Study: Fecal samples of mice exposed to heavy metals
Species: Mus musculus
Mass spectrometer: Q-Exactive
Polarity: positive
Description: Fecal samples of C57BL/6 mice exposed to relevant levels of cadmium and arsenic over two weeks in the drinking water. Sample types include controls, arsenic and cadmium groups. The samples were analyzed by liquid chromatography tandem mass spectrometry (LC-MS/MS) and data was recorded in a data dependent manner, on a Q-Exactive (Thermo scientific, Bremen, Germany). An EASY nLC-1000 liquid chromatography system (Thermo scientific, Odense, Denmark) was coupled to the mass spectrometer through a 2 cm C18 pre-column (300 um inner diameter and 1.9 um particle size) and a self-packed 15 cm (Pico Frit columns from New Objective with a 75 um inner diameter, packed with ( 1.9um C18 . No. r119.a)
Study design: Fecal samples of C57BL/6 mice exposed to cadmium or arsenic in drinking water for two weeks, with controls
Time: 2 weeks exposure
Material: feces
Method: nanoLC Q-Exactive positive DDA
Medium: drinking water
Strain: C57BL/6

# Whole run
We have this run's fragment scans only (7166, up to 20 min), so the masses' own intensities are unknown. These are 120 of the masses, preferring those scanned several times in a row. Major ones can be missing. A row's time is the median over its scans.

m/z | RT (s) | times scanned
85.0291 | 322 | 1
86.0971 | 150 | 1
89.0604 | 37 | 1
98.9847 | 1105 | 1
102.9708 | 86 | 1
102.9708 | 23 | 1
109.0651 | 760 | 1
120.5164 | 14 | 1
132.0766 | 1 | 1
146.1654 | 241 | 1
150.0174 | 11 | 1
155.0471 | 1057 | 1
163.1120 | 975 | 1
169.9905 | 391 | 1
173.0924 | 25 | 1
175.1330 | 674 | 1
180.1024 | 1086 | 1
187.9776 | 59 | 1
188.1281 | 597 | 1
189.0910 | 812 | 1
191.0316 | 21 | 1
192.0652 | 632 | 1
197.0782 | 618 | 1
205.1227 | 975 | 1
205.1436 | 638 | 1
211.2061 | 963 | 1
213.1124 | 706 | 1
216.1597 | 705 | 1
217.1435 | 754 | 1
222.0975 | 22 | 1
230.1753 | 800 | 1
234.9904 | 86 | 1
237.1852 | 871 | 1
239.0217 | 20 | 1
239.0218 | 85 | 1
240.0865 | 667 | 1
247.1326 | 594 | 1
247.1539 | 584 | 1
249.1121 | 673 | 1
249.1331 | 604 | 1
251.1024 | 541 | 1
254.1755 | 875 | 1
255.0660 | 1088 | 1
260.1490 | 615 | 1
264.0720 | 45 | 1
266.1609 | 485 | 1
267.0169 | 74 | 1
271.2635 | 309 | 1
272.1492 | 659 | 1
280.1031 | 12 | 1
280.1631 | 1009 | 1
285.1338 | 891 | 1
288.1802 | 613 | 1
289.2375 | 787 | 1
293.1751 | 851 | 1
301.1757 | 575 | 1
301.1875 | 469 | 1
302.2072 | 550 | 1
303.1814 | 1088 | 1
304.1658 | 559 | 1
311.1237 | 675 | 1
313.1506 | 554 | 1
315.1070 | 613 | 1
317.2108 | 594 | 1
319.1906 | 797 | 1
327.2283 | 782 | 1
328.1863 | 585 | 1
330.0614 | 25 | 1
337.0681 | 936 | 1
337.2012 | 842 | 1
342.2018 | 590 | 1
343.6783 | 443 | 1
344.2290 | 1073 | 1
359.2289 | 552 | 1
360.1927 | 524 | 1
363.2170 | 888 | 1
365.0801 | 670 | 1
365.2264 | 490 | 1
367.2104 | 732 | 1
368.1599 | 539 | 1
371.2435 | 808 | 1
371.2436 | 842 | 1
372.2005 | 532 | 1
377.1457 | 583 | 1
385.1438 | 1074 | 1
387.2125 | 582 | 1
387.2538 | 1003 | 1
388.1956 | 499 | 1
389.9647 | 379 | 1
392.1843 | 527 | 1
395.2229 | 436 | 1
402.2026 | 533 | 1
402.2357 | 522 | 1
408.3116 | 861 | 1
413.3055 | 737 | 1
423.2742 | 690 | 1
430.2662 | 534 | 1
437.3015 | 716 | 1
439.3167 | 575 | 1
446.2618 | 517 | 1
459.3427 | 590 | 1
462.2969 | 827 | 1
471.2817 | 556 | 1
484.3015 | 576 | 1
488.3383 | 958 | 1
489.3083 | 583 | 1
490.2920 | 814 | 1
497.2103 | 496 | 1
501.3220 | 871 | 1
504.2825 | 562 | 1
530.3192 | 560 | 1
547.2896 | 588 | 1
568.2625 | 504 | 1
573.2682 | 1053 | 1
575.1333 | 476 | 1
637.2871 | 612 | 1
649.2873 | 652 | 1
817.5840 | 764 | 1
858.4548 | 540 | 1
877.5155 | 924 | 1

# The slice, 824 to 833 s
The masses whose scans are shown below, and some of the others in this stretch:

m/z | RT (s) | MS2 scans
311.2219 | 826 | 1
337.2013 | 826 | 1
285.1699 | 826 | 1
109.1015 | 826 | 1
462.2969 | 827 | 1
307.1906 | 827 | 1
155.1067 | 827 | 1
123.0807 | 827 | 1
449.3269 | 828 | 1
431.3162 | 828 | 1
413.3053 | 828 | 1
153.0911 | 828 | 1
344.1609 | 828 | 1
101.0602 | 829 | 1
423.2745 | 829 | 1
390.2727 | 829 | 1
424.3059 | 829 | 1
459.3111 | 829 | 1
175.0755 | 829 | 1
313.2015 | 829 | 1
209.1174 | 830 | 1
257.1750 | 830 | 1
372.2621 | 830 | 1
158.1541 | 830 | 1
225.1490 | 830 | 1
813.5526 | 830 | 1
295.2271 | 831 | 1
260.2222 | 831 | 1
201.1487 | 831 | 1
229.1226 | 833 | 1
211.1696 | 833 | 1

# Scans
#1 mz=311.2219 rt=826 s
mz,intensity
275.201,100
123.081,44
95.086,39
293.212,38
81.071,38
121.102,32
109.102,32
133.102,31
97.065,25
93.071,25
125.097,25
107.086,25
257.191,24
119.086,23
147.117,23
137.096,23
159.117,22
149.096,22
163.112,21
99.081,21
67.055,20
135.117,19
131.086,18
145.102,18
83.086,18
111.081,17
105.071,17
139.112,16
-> Assigned product ions: 275.201 C18H27O2+, 123.081 C8H11O+. Composition C18H31O4+; not identified further. (p = 1.00)

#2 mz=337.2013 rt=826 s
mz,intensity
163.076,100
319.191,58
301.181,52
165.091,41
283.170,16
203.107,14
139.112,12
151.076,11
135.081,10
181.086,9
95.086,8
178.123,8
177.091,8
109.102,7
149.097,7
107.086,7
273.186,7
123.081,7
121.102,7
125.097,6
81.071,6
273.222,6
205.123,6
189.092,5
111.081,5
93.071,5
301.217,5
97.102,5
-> Peaks explained: 319.191 C19H27O4+, 301.181 C19H25O3+, 283.170 C19H23O2+, 203.107 C13H15O2+, 165.091 C10H13O2+, 163.076 C10H11O2+. Composition C19H29O5+; not identified further. (p = 1.00)

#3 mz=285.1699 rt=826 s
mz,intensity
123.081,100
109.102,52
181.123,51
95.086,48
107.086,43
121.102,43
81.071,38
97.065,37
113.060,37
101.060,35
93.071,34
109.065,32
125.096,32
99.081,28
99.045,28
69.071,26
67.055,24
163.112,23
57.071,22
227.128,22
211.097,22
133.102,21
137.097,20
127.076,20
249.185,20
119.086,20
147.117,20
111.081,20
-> Fragment formulas: 181.123 C11H17O2+, 123.081 C8H11O+, 109.102 C8H13+. Likely formula C15H24O5 ([M+H]+, ion C15H25O5+). (p = 0.79).
Possible structures for C15H24O5 [M+H]+ (probability): 17% Dihydroartemisinin, CC1CCC2C(C)C(O)OC3OC4(C)CCC1C32OO4; 13% CC1CCC2C(C)CCC3C(C)C(=O)OC(O1)C23OO; 8% CC1CCC2C(C)C(O)OC3OCC4(C)CC1C32OO4; 5% CC1C(O)OC2OC3(C)CCC4(C)CCCC1C24OO3; 4% CC1CCC2C(C)(O)COC3OC4(C)CCC1C32OO4; 53% not listed

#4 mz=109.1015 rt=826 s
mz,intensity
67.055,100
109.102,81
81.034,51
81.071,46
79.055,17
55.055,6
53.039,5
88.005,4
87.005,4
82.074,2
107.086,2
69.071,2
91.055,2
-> Assigned ions: 81.071 C6H9+, 79.055 C6H7+, 67.055 C5H7+, 55.055 C4H7+. Composition C8H13+; not identified further. (p = 1.00)

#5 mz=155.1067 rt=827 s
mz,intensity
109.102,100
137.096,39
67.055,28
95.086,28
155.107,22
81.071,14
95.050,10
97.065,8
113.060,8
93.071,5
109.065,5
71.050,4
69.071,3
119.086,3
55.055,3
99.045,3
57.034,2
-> Fragments: 137.096 C9H13O+, 109.102 C8H13+, 67.055 C5H7+. Likely formula C9H14O2 ([M+H]+, ion C9H15O2+). (p = 0.82).
Possible structures for C9H14O2 [M+H]+ (probability): 21% 5-pent-1-enyloxolan-2-one, CCCC=CC1CCC(=O)O1; 79% not listed

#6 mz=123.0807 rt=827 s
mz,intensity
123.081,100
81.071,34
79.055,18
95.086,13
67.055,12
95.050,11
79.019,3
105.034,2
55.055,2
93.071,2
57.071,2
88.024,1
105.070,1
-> Fragments: 81.071 C6H9+, 79.055 C6H7+. Composition C8H11O+; not identified further. (p = 1.00)

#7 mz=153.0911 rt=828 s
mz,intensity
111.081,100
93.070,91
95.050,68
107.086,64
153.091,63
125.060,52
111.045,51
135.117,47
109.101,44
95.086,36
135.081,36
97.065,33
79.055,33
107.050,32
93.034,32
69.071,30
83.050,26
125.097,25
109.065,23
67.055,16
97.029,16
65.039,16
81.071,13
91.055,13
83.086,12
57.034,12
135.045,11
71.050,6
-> Peaks explained: 125.060 C7H9O2+, 111.081 C7H11O+, 111.045 C6H7O2+, 107.086 C8H11+, 95.050 C6H7O+, 93.070 C7H9+. Composition C9H13O2+; not identified further. Possibly formed in the source. (p = 1.00)

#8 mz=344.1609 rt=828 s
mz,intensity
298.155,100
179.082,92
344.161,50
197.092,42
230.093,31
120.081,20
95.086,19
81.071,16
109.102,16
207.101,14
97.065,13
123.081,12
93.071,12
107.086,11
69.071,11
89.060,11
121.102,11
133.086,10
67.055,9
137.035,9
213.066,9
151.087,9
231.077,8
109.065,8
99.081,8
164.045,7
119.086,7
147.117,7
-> Assigned ions: 298.155 C17H20N3O2+, 230.093 C12H12N3O2+, 197.092 C9H13N2O3+, 179.082 C9H11N2O2+, 120.081 C8H10N+, 95.086 C7H11+. Likely formula C18H21N3O4 ([M+H]+, ion C18H22N3O4+). (p = 0.97) Class: Carboxylic acids and derivatives.

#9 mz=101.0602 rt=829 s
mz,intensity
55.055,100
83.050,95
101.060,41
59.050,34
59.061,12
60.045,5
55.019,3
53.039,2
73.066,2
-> Composition C5H9O2+; not identified further. (p = 1.00)

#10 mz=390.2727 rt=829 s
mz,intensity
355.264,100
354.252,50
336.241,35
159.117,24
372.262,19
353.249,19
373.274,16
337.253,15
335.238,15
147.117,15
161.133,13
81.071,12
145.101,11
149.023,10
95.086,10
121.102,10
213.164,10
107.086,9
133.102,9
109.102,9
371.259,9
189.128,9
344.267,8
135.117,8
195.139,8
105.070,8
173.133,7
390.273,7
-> Composition C24H37O4+; not identified further. The selected precursor is its M+1 isotope peak.

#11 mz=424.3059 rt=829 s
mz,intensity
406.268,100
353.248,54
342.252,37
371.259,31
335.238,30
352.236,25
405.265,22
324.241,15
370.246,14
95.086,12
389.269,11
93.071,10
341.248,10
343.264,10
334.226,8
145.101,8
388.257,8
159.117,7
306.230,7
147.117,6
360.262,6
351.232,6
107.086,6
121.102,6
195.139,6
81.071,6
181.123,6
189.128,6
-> Fragments: 371.259 C24H35O3+, 353.248 C24H33O2+. Likely formula C24H38O5 ([M+NH4]+, ion C24H42NO5+).

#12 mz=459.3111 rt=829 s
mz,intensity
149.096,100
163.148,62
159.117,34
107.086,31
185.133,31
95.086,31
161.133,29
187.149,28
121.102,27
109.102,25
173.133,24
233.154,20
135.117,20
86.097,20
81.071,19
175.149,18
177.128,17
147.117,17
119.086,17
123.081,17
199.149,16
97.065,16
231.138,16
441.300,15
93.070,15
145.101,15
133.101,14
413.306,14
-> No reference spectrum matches. Candidate ion formulas, none certain: C29H39N4O+, score 0.09. Mass differences fit CH2O2 to 413.306. By mass alone: 163.148 C12H19+, 161.133 C12H17+, 159.117 C12H15+, 107.086 C8H11+, 95.086 C7H11+.

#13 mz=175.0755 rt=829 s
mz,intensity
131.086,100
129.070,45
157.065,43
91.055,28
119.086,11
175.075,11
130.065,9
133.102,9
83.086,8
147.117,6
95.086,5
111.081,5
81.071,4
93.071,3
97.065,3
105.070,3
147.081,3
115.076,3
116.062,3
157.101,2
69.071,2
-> Assigned ions: 157.065 C11H9O+, 131.086 C10H11+, 129.070 C10H9+, 119.086 C9H11+, 91.055 C7H7+. Composition C11H11O2+; not identified further. (p = 1.00)

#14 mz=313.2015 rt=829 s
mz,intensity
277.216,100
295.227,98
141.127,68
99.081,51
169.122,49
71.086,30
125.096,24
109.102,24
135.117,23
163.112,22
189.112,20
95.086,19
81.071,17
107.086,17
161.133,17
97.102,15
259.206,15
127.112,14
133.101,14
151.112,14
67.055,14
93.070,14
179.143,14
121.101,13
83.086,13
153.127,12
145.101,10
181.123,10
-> Assigned product ions: 169.122 C10H17O2+, 141.127 C9H17O+, 125.096 C8H13O+, 109.102 C8H13+, 99.081 C6H11O+, 71.086 C5H11+. Likely formula C17H28O5 ([M+H]+, ion C17H29O5+). (p = 0.73)

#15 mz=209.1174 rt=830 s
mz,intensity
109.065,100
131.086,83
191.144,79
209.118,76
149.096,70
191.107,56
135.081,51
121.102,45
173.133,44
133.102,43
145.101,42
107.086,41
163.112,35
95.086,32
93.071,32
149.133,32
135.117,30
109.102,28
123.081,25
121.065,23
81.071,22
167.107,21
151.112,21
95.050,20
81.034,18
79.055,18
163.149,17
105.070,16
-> Fragment formulas: 191.107 C12H15O2+, 149.096 C10H13O+, 135.081 C9H11O+, 131.086 C10H11+, 121.102 C9H13+, 109.065 C7H9O+. Composition C12H17O3+; not identified further. (p = 0.99)

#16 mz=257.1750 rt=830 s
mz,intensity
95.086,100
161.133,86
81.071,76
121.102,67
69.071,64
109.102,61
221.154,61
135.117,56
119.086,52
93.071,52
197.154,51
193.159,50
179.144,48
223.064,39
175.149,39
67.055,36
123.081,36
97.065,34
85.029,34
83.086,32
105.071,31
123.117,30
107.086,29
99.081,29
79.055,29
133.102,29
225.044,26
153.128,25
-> Assigned ions: 161.133 C12H17+, 121.102 C9H13+, 95.086 C7H11+, 81.071 C6H9+. Composition C14H25O4+; not identified further. (p = 1.00)

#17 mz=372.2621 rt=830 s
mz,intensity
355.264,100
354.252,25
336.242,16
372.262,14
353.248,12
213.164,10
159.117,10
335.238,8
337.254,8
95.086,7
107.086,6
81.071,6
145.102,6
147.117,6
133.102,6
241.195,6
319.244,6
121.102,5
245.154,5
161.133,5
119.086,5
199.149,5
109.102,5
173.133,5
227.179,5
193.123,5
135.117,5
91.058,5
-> Composition C24H35O3+; not identified further. The selected precursor is its M+1 isotope peak.

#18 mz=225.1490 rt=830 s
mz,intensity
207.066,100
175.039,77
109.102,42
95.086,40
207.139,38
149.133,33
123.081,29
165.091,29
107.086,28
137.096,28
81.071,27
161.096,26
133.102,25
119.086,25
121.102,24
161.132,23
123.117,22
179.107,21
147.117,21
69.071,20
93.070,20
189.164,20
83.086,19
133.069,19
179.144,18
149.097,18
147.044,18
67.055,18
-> Assigned product ions: 207.139 C13H19O2+, 165.091 C10H13O2+, 149.133 C11H17+, 123.081 C8H11O+, 109.102 C8H13+, 95.086 C7H11+. Likely formula C13H20O3 ([M+H]+, ion C13H21O3+). (p = 0.82)

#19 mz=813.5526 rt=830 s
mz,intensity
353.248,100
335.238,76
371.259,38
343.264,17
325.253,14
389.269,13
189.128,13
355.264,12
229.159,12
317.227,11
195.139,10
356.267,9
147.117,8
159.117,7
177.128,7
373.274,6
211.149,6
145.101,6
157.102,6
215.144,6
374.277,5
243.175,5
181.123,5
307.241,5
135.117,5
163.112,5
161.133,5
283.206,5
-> Composition C48H77O10+; not identified further. (p = 0.92).
Possible structures for C24H38O5 [2M+H]+ (probability): 14% CC(CCC(=O)O)C1CCC2C3C(O)C(=O)C4CC(O)CCC4(C)C3CCC12C; 86% not listed

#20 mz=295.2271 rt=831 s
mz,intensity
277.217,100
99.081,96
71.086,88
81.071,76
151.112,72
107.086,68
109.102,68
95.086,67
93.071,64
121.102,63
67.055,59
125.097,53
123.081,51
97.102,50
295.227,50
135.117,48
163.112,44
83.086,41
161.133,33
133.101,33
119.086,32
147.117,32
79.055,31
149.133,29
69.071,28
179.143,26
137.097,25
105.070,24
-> Peaks explained: 277.217 C18H29O2+, 99.081 C6H11O+. Composition C18H31O3+; not identified further. (p = 1.00)

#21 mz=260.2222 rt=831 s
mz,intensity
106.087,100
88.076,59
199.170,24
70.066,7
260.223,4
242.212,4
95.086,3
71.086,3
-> Fragment formulas: 106.087 C4H12NO2+, 88.076 C4H10NO+. Likely N,N-bis(2-hydroxyethyl)decanamide, CCCCCCCCCC(=O)N(CCO)CCO (C14H29NO3, [M+H]+). (p = 0.77). Class: Fatty Acyls.
Possible structures for C14H29NO3 [M+H]+ (probability): 77% N,N-bis(2-hydroxyethyl)decanamide, CCCCCCCCCC(=O)N(CCO)CCO; 23% not listed

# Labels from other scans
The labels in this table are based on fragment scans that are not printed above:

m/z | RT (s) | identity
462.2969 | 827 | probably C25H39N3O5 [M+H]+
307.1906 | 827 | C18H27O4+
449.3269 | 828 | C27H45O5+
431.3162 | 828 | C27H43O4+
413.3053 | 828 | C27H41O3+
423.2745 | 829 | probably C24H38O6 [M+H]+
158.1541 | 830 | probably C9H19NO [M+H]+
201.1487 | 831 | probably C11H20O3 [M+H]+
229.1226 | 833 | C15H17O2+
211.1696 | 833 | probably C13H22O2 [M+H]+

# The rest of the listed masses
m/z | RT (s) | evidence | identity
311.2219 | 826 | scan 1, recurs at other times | C18H31O4+ (perhaps background, or a peak's tail)
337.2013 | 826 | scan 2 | C19H29O5+
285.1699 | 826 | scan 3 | probably C15H24O5 [M+H]+
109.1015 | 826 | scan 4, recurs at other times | C8H13+ (perhaps background, or a peak's tail)
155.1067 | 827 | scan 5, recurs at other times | probably C9H14O2 [M+H]+ (perhaps background, or a peak's tail)
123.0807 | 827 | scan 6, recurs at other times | C8H11O+ (perhaps background, or a peak's tail)
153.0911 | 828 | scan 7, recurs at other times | C9H13O2+ (perhaps background, or a peak's tail)
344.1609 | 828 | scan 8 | probably C18H21N3O4 [M+H]+
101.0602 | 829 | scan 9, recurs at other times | C5H9O2+ (perhaps background, or a peak's tail)
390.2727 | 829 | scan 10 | perhaps an isotope peak of C24H37O4+
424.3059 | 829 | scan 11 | probably C24H38O5 [M+NH4]+
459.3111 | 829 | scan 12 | not assigned
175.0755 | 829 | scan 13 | C11H11O2+
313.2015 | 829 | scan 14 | probably C17H28O5 [M+H]+
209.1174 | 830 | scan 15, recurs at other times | C12H17O3+ (perhaps background, or a peak's tail)
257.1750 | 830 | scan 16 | C14H25O4+
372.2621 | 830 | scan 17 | perhaps an isotope peak of C24H35O3+
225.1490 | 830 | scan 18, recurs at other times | probably C13H20O3 [M+H]+ (perhaps background, or a peak's tail)
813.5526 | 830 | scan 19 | C48H77O10+
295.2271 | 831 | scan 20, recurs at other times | C18H31O3+ (perhaps background, or a peak's tail)
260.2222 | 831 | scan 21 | likely N,N-bis(2-hydroxyethyl)decanamide, C14H29NO3 [M+H]+, usually a lab contaminant